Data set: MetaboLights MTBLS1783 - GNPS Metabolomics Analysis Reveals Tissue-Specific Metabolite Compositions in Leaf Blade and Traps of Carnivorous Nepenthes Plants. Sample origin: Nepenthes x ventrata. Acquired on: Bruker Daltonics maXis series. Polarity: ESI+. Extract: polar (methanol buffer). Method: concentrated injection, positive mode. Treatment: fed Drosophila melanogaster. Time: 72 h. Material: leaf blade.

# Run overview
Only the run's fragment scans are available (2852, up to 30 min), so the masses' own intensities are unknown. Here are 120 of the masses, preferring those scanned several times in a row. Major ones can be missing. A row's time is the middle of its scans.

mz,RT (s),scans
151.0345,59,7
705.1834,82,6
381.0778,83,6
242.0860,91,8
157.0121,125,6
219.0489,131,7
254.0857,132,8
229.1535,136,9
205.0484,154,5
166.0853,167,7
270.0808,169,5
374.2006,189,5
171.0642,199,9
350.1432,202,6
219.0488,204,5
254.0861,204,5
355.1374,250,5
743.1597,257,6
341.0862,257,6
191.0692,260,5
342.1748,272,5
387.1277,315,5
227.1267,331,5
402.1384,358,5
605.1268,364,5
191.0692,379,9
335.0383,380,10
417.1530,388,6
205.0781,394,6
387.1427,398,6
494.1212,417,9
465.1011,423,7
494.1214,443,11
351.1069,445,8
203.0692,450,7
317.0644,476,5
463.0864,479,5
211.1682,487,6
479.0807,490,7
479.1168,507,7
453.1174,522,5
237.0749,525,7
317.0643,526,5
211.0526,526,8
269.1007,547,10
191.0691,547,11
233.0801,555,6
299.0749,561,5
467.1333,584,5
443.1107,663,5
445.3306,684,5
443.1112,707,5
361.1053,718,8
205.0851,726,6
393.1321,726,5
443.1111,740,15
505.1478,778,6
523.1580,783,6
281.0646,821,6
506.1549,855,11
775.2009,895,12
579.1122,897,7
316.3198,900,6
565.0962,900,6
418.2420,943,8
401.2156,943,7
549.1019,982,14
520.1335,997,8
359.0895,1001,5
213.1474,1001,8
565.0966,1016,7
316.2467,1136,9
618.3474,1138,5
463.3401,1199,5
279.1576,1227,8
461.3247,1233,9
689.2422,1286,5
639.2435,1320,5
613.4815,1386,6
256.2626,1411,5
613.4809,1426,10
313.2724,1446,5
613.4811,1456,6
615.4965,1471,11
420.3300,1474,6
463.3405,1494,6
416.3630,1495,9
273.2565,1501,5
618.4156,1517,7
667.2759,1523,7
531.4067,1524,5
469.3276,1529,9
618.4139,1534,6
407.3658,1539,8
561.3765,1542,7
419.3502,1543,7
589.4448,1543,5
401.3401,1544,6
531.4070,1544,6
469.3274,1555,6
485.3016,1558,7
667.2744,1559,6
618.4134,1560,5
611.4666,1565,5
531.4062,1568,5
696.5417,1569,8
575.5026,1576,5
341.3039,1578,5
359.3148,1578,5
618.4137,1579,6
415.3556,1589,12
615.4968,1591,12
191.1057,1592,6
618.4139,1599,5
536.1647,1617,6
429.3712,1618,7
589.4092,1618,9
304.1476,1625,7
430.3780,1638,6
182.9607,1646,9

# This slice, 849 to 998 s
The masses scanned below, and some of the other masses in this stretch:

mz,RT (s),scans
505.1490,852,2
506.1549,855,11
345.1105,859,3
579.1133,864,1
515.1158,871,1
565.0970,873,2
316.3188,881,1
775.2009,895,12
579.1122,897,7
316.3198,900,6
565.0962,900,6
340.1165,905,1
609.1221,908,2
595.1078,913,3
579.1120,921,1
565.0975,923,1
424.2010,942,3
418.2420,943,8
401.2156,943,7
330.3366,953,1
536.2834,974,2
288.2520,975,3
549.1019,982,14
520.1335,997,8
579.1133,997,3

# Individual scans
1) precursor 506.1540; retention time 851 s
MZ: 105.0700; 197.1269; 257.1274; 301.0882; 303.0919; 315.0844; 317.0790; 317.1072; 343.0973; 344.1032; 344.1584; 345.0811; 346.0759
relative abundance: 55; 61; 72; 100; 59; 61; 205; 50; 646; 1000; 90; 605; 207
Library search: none. No formula scored well. Neutral losses: C6H10O5 to 344.1032. Low-mass fragments fit 105.0700 C8H9+.

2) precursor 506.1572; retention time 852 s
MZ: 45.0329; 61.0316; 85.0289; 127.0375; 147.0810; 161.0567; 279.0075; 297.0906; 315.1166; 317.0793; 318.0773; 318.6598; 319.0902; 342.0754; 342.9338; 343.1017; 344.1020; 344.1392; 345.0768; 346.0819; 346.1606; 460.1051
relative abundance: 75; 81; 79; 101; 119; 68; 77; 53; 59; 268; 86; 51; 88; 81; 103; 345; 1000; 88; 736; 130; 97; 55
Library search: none. Ranked ion formulas (unconfirmed): C23H28N3O8S+, score 0.10. Low-mass fragments fit 85.0289 C4H5O2+, 45.0329 C2H5O+.

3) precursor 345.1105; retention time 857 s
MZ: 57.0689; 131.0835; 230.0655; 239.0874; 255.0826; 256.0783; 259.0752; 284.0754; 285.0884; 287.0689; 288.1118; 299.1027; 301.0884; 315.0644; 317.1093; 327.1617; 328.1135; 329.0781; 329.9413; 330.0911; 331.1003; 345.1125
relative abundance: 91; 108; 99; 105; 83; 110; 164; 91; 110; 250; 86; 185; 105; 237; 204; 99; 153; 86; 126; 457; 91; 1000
Ion formula C22H17O4+; adduct and structure open. A better scan would help confirm this.

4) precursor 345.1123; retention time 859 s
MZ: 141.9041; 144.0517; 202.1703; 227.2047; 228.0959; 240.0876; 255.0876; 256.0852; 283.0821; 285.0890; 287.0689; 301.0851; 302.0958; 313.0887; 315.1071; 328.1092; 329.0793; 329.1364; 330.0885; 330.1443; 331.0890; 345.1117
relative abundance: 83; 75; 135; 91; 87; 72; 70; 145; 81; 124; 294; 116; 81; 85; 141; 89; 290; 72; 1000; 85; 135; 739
Best ion formula, uncertain: C22H17O4+. A better scan would help confirm this. Confidence 0.85.
Peak assignments: m/z 285.0890 C20H13O2+; m/z 287.0689 C19H11O3+; m/z 301.0851 C20H13O3+; m/z 329.0793 C21H13O4+; m/z 330.0885 C21H14O4+•; m/z 345.1117 C22H17O4+ (precursor)

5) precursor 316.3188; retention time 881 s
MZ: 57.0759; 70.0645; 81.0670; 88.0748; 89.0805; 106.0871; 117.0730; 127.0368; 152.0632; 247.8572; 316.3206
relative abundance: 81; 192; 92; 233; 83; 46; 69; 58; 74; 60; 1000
Ion C19H42NO2+, likely [M+H]+ of C19H41NO2; structure open.

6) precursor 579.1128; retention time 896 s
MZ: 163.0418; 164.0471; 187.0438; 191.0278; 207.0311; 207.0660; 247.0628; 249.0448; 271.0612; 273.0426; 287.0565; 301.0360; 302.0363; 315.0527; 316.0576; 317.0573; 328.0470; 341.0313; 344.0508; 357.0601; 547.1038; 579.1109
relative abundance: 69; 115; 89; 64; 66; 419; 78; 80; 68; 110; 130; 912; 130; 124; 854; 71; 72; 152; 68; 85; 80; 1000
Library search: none. Ranked ion formulas (unconfirmed): C26H27O13S+, score 0.15.

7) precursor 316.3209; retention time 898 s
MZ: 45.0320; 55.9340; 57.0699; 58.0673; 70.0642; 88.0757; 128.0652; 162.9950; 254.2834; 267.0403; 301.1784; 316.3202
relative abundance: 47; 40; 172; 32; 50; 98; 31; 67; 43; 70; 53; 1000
Ion C19H42NO2+, likely [M+H]+ of C19H41NO2; structure open. A better scan would help confirm this. Confidence 0.90.
Candidates, with the chance of each: 2-[2-hydroxyethyl(pentadecyl)amino]ethanol, CCCCCCCCCCCCCCCN(CCO)CCO as [M+H]+ 0.39; FA 19:0, CCCCCCCCCCCCCCCCCCC(=O)O as [M+NH4]+ 0.08; Methyl stearate, CCCCCCCCCCCCCCCCCC(=O)OC as [M+NH4]+ 0.06; none of these 0.47
Peak assignments: m/z 57.0699 C4H9+; m/z 70.0642 C4H8N+; m/z 88.0757 C4H10NO+; m/z 254.2834 C17H36N+; m/z 316.3202 C19H42NO2+ (precursor)

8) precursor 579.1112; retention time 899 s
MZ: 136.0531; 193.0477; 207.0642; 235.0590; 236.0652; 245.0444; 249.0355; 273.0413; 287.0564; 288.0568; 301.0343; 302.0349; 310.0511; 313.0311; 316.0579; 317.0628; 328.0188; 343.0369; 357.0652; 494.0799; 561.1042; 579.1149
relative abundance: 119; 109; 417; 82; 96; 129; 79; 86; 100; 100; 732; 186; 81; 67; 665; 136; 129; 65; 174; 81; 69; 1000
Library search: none. No formula scored well.

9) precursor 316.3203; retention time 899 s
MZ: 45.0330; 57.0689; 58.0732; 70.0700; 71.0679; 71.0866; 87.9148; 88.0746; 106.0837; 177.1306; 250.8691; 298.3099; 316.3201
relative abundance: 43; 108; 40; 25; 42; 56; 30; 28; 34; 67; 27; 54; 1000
Ion formula C19H42NO2+; adduct and structure open.

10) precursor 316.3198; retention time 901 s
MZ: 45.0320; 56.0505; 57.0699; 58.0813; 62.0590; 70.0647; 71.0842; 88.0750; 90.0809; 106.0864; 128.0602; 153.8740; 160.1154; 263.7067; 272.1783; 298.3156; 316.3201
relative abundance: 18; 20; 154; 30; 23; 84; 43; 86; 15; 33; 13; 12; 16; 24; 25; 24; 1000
Ion formula C19H42NO2+; adduct and structure open. A better scan would help confirm this. Confidence 0.97.
Peak assignments: m/z 57.0699 C4H9+; m/z 316.3201 C19H42NO2+ (precursor)

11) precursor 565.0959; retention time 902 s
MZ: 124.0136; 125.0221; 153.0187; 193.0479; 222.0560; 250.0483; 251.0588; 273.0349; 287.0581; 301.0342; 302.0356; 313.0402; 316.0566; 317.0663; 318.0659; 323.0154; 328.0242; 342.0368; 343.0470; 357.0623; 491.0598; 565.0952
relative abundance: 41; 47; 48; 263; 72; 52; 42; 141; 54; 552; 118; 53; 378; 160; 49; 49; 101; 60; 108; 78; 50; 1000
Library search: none. Ranked ion formulas (unconfirmed): C23H26NaO13S+, score 0.26.

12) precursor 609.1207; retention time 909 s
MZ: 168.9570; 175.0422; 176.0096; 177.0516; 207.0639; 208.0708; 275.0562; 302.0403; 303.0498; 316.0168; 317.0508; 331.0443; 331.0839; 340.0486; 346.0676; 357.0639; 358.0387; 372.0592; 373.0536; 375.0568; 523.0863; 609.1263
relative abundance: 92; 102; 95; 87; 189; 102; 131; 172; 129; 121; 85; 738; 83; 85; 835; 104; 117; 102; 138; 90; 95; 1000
Best ion formula, uncertain: C30H25O14+. Confidence 0.58.
Peak assignments: m/z 207.0639 C11H11O4+; m/z 275.0562 C14H11O6+; m/z 302.0403 C15H10O7+•; m/z 303.0498 C15H11O7+; m/z 317.0508 C12H13O10+; m/z 331.0443 C16H11O8+; m/z 346.0676 C17H14O8+•; m/z 358.0387 C10H14O14+•; m/z 373.0536 C18H13O9+; m/z 375.0568 C14H15O12+; m/z 523.0863 C26H19O12+; m/z 609.1263 C30H25O14+ (precursor)

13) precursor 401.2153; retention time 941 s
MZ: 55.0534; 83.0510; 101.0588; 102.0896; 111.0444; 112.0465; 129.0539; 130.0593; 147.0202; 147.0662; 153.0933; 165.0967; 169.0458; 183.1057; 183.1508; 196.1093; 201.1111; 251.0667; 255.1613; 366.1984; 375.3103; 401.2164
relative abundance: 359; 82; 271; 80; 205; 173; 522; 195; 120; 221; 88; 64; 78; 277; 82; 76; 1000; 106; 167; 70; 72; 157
Best ion formula, uncertain: C20H33O8+. A better scan would help confirm this. Confidence 0.75.
Peak assignments: m/z 55.0534 C4H7+; m/z 101.0588 C5H9O2+; m/z 111.0444 C6H7O2+; m/z 129.0539 C6H9O3+; m/z 201.1111 C10H17O4+; m/z 401.2164 C20H33O8+ (precursor)

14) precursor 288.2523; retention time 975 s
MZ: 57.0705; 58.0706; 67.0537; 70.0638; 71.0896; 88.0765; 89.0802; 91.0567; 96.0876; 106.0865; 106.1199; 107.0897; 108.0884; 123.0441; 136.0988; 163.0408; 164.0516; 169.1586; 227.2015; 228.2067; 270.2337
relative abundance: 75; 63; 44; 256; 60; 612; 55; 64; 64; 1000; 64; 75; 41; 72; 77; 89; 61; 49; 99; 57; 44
Tentatively Lauryl diethanolamide, CCCCCCCCCCCC(=O)N(CCO)CCO or a related isomer (C16H33NO3, [M+H]+). Confidence 0.65.
Peak assignments: m/z 57.0705 C4H9+; m/z 67.0537 C5H7+; m/z 88.0765 C4H10NO+; m/z 106.0865 C4H12NO2+; m/z 169.1586 C11H21O+; m/z 227.2015 C14H27O2+

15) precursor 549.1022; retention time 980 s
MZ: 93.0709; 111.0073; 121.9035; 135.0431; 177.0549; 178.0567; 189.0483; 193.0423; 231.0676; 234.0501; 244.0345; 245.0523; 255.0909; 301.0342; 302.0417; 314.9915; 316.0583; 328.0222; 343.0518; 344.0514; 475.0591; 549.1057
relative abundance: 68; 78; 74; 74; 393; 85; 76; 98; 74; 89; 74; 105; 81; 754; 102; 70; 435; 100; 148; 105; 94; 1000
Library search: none. No formula scored well. Low-mass fragments fit 111.0073 C5H3O3+.

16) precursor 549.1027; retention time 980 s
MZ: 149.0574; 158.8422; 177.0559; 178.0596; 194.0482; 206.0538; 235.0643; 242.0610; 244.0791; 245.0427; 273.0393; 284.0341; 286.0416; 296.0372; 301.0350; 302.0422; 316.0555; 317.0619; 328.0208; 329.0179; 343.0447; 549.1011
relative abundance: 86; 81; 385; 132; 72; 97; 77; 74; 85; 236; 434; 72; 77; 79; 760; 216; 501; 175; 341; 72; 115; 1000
Best ion formula, uncertain: C28H21O12+. Confidence 0.53.
Peak assignments: m/z 245.0427 C13H9O5+; m/z 273.0393 C14H9O6+; m/z 301.0350 C15H9O7+; m/z 302.0422 C15H10O7+•; m/z 316.0555 C16H12O7+•; m/z 343.0447 C17H11O8+; m/z 549.1011 C28H21O12+ (precursor)

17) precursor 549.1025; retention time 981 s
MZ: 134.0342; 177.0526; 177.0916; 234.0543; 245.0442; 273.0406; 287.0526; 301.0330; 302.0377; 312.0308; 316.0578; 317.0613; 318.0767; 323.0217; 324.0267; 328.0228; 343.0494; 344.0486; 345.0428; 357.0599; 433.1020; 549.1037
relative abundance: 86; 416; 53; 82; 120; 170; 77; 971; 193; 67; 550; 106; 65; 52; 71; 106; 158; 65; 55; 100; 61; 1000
Best ion formula, uncertain: C28H21O12+. Confidence 0.53.
Peak assignments: m/z 245.0442 C13H9O5+; m/z 287.0526 C15H11O6+; m/z 301.0330 C15H9O7+; m/z 316.0578 C16H12O7+•; m/z 345.0428 C13H13O11+; m/z 357.0599 C18H13O8+; m/z 549.1037 C28H21O12+ (precursor)

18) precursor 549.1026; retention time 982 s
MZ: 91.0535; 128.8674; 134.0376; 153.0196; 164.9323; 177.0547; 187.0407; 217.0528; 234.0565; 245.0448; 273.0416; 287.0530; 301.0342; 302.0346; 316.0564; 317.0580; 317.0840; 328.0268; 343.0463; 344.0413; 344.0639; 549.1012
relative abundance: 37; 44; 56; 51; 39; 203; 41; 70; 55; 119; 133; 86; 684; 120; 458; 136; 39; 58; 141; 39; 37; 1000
Best ion formula, uncertain: C28H21O12+. Confidence 0.53.
Peak assignments: m/z 91.0535 C7H7+; m/z 177.0547 C10H9O3+; m/z 245.0448 C13H9O5+; m/z 287.0530 C15H11O6+; m/z 301.0342 C15H9O7+; m/z 316.0564 C16H12O7+•; m/z 343.0463 C17H11O8+; m/z 549.1012 C28H21O12+ (precursor)

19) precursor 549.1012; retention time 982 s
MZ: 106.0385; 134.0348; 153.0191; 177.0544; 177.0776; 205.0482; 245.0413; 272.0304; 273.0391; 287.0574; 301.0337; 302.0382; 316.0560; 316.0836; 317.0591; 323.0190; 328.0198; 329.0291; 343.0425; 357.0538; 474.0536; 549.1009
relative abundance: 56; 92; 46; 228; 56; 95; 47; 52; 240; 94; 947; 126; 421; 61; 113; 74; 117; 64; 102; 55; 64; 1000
Best ion formula, uncertain: C28H21O12+. Confidence 0.53.
Peak assignments: m/z 177.0544 C10H9O3+; m/z 205.0482 C11H9O4+; m/z 273.0391 C14H9O6+; m/z 301.0337 C15H9O7+; m/z 316.0560 C16H12O7+•; m/z 329.0291 C16H9O8+; m/z 343.0425 C17H11O8+; m/z 549.1009 C28H21O12+ (precursor)

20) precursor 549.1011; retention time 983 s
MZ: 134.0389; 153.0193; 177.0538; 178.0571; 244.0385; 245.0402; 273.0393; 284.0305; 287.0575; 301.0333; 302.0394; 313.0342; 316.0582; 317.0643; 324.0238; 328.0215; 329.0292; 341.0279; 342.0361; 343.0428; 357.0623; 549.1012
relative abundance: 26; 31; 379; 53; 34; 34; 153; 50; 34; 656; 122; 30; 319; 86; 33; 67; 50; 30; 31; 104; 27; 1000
Best ion formula, uncertain: C28H21O12+. Confidence 0.53.
Peak assignments: m/z 177.0538 C10H9O3+; m/z 273.0393 C14H9O6+; m/z 301.0333 C15H9O7+; m/z 313.0342 C16H9O7+; m/z 316.0582 C16H12O7+•; m/z 329.0292 C16H9O8+; m/z 341.0279 C17H9O8+; m/z 343.0428 C17H11O8+; m/z 549.1012 C28H21O12+ (precursor)

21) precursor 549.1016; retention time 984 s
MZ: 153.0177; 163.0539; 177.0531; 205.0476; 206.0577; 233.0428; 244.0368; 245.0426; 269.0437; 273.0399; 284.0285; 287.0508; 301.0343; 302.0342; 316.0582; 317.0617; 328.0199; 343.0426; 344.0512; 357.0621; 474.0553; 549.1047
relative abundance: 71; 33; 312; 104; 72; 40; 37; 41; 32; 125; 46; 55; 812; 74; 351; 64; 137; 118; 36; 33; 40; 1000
Best ion formula, uncertain: C28H21O12+. Confidence 0.53.
Peak assignments: m/z 153.0177 C7H5O4+; m/z 163.0539 C13H7+; m/z 233.0428 C12H9O5+; m/z 245.0426 C13H9O5+; m/z 273.0399 C14H9O6+; m/z 301.0343 C15H9O7+; m/z 316.0582 C16H12O7+•; m/z 343.0426 C17H11O8+; m/z 549.1047 C28H21O12+ (precursor)

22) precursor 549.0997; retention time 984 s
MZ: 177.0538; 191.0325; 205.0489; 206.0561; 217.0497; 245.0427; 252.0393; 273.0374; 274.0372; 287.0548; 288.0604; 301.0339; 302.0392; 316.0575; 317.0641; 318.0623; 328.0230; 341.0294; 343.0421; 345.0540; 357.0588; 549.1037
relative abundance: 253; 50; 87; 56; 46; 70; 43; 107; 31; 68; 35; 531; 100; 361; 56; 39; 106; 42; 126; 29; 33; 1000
Best ion formula, uncertain: C28H21O12+. Confidence 0.53.
Peak assignments: m/z 177.0538 C10H9O3+; m/z 191.0325 C10H7O4+; m/z 205.0489 C11H9O4+; m/z 206.0561 C11H10O4+•; m/z 217.0497 C12H9O4+; m/z 245.0427 C13H9O5+; m/z 273.0374 C14H9O6+; m/z 287.0548 C15H11O6+; m/z 301.0339 C15H9O7+; m/z 316.0575 C16H12O7+•; m/z 317.0641 C16H13O7+; m/z 341.0294 C17H9O8+; m/z 343.0421 C17H11O8+; m/z 357.0588 C18H13O8+; m/z 549.1037 C28H21O12+ (precursor)

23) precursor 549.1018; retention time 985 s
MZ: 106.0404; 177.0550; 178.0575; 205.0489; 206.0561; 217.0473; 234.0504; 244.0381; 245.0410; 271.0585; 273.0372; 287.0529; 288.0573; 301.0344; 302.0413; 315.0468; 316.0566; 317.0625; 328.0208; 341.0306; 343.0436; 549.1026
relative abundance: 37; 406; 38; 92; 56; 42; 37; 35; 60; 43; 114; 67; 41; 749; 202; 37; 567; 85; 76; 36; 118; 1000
Best ion formula, uncertain: C28H21O12+. Confidence 0.53.
Peak assignments: m/z 177.0550 C10H9O3+; m/z 205.0489 C11H9O4+; m/z 271.0585 C15H11O5+; m/z 273.0372 C14H9O6+; m/z 287.0529 C15H11O6+; m/z 301.0344 C15H9O7+; m/z 302.0413 C15H10O7+•; m/z 316.0566 C16H12O7+•; m/z 341.0306 C17H9O8+; m/z 343.0436 C17H11O8+; m/z 549.1026 C28H21O12+ (precursor)

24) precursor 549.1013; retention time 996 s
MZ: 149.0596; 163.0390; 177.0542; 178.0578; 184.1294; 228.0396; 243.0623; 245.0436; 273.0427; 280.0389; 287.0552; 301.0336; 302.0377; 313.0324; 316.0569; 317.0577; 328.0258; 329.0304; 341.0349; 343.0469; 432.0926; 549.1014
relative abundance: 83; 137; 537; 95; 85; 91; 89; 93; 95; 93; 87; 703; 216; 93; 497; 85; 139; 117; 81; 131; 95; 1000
Best ion formula, uncertain: C28H21O12+. Confidence 0.53.
Peak assignments: m/z 149.0596 C9H9O2+; m/z 163.0390 C9H7O3+; m/z 177.0542 C10H9O3+; m/z 245.0436 C13H9O5+; m/z 287.0552 C15H11O6+; m/z 301.0336 C15H9O7+; m/z 313.0324 C16H9O7+; m/z 316.0569 C16H12O7+•; m/z 329.0304 C16H9O8+; m/z 549.1014 C28H21O12+ (precursor)

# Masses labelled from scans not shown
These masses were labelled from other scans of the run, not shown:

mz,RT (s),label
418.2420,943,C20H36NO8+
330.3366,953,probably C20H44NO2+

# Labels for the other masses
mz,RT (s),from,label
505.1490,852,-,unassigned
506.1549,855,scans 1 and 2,unassigned
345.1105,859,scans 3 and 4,probably C22H17O4+
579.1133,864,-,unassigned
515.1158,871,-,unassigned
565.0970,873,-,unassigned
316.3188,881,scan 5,probably C19H41NO2 [M+H]+
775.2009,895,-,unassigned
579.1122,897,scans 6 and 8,unassigned
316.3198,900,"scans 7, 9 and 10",probably C19H41NO2 [M+H]+
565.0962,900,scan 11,unassigned
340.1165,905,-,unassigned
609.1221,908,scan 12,tentatively C30H25O14+
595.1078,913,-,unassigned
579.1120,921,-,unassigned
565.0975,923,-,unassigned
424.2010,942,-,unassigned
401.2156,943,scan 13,tentatively C20H33O8+
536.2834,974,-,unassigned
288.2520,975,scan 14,"tentatively Lauryl diethanolamide or an isomer, C16H33NO3 [M+H]+, usually a lab contaminant"
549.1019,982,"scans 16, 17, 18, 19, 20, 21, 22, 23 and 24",tentatively C28H21O12+
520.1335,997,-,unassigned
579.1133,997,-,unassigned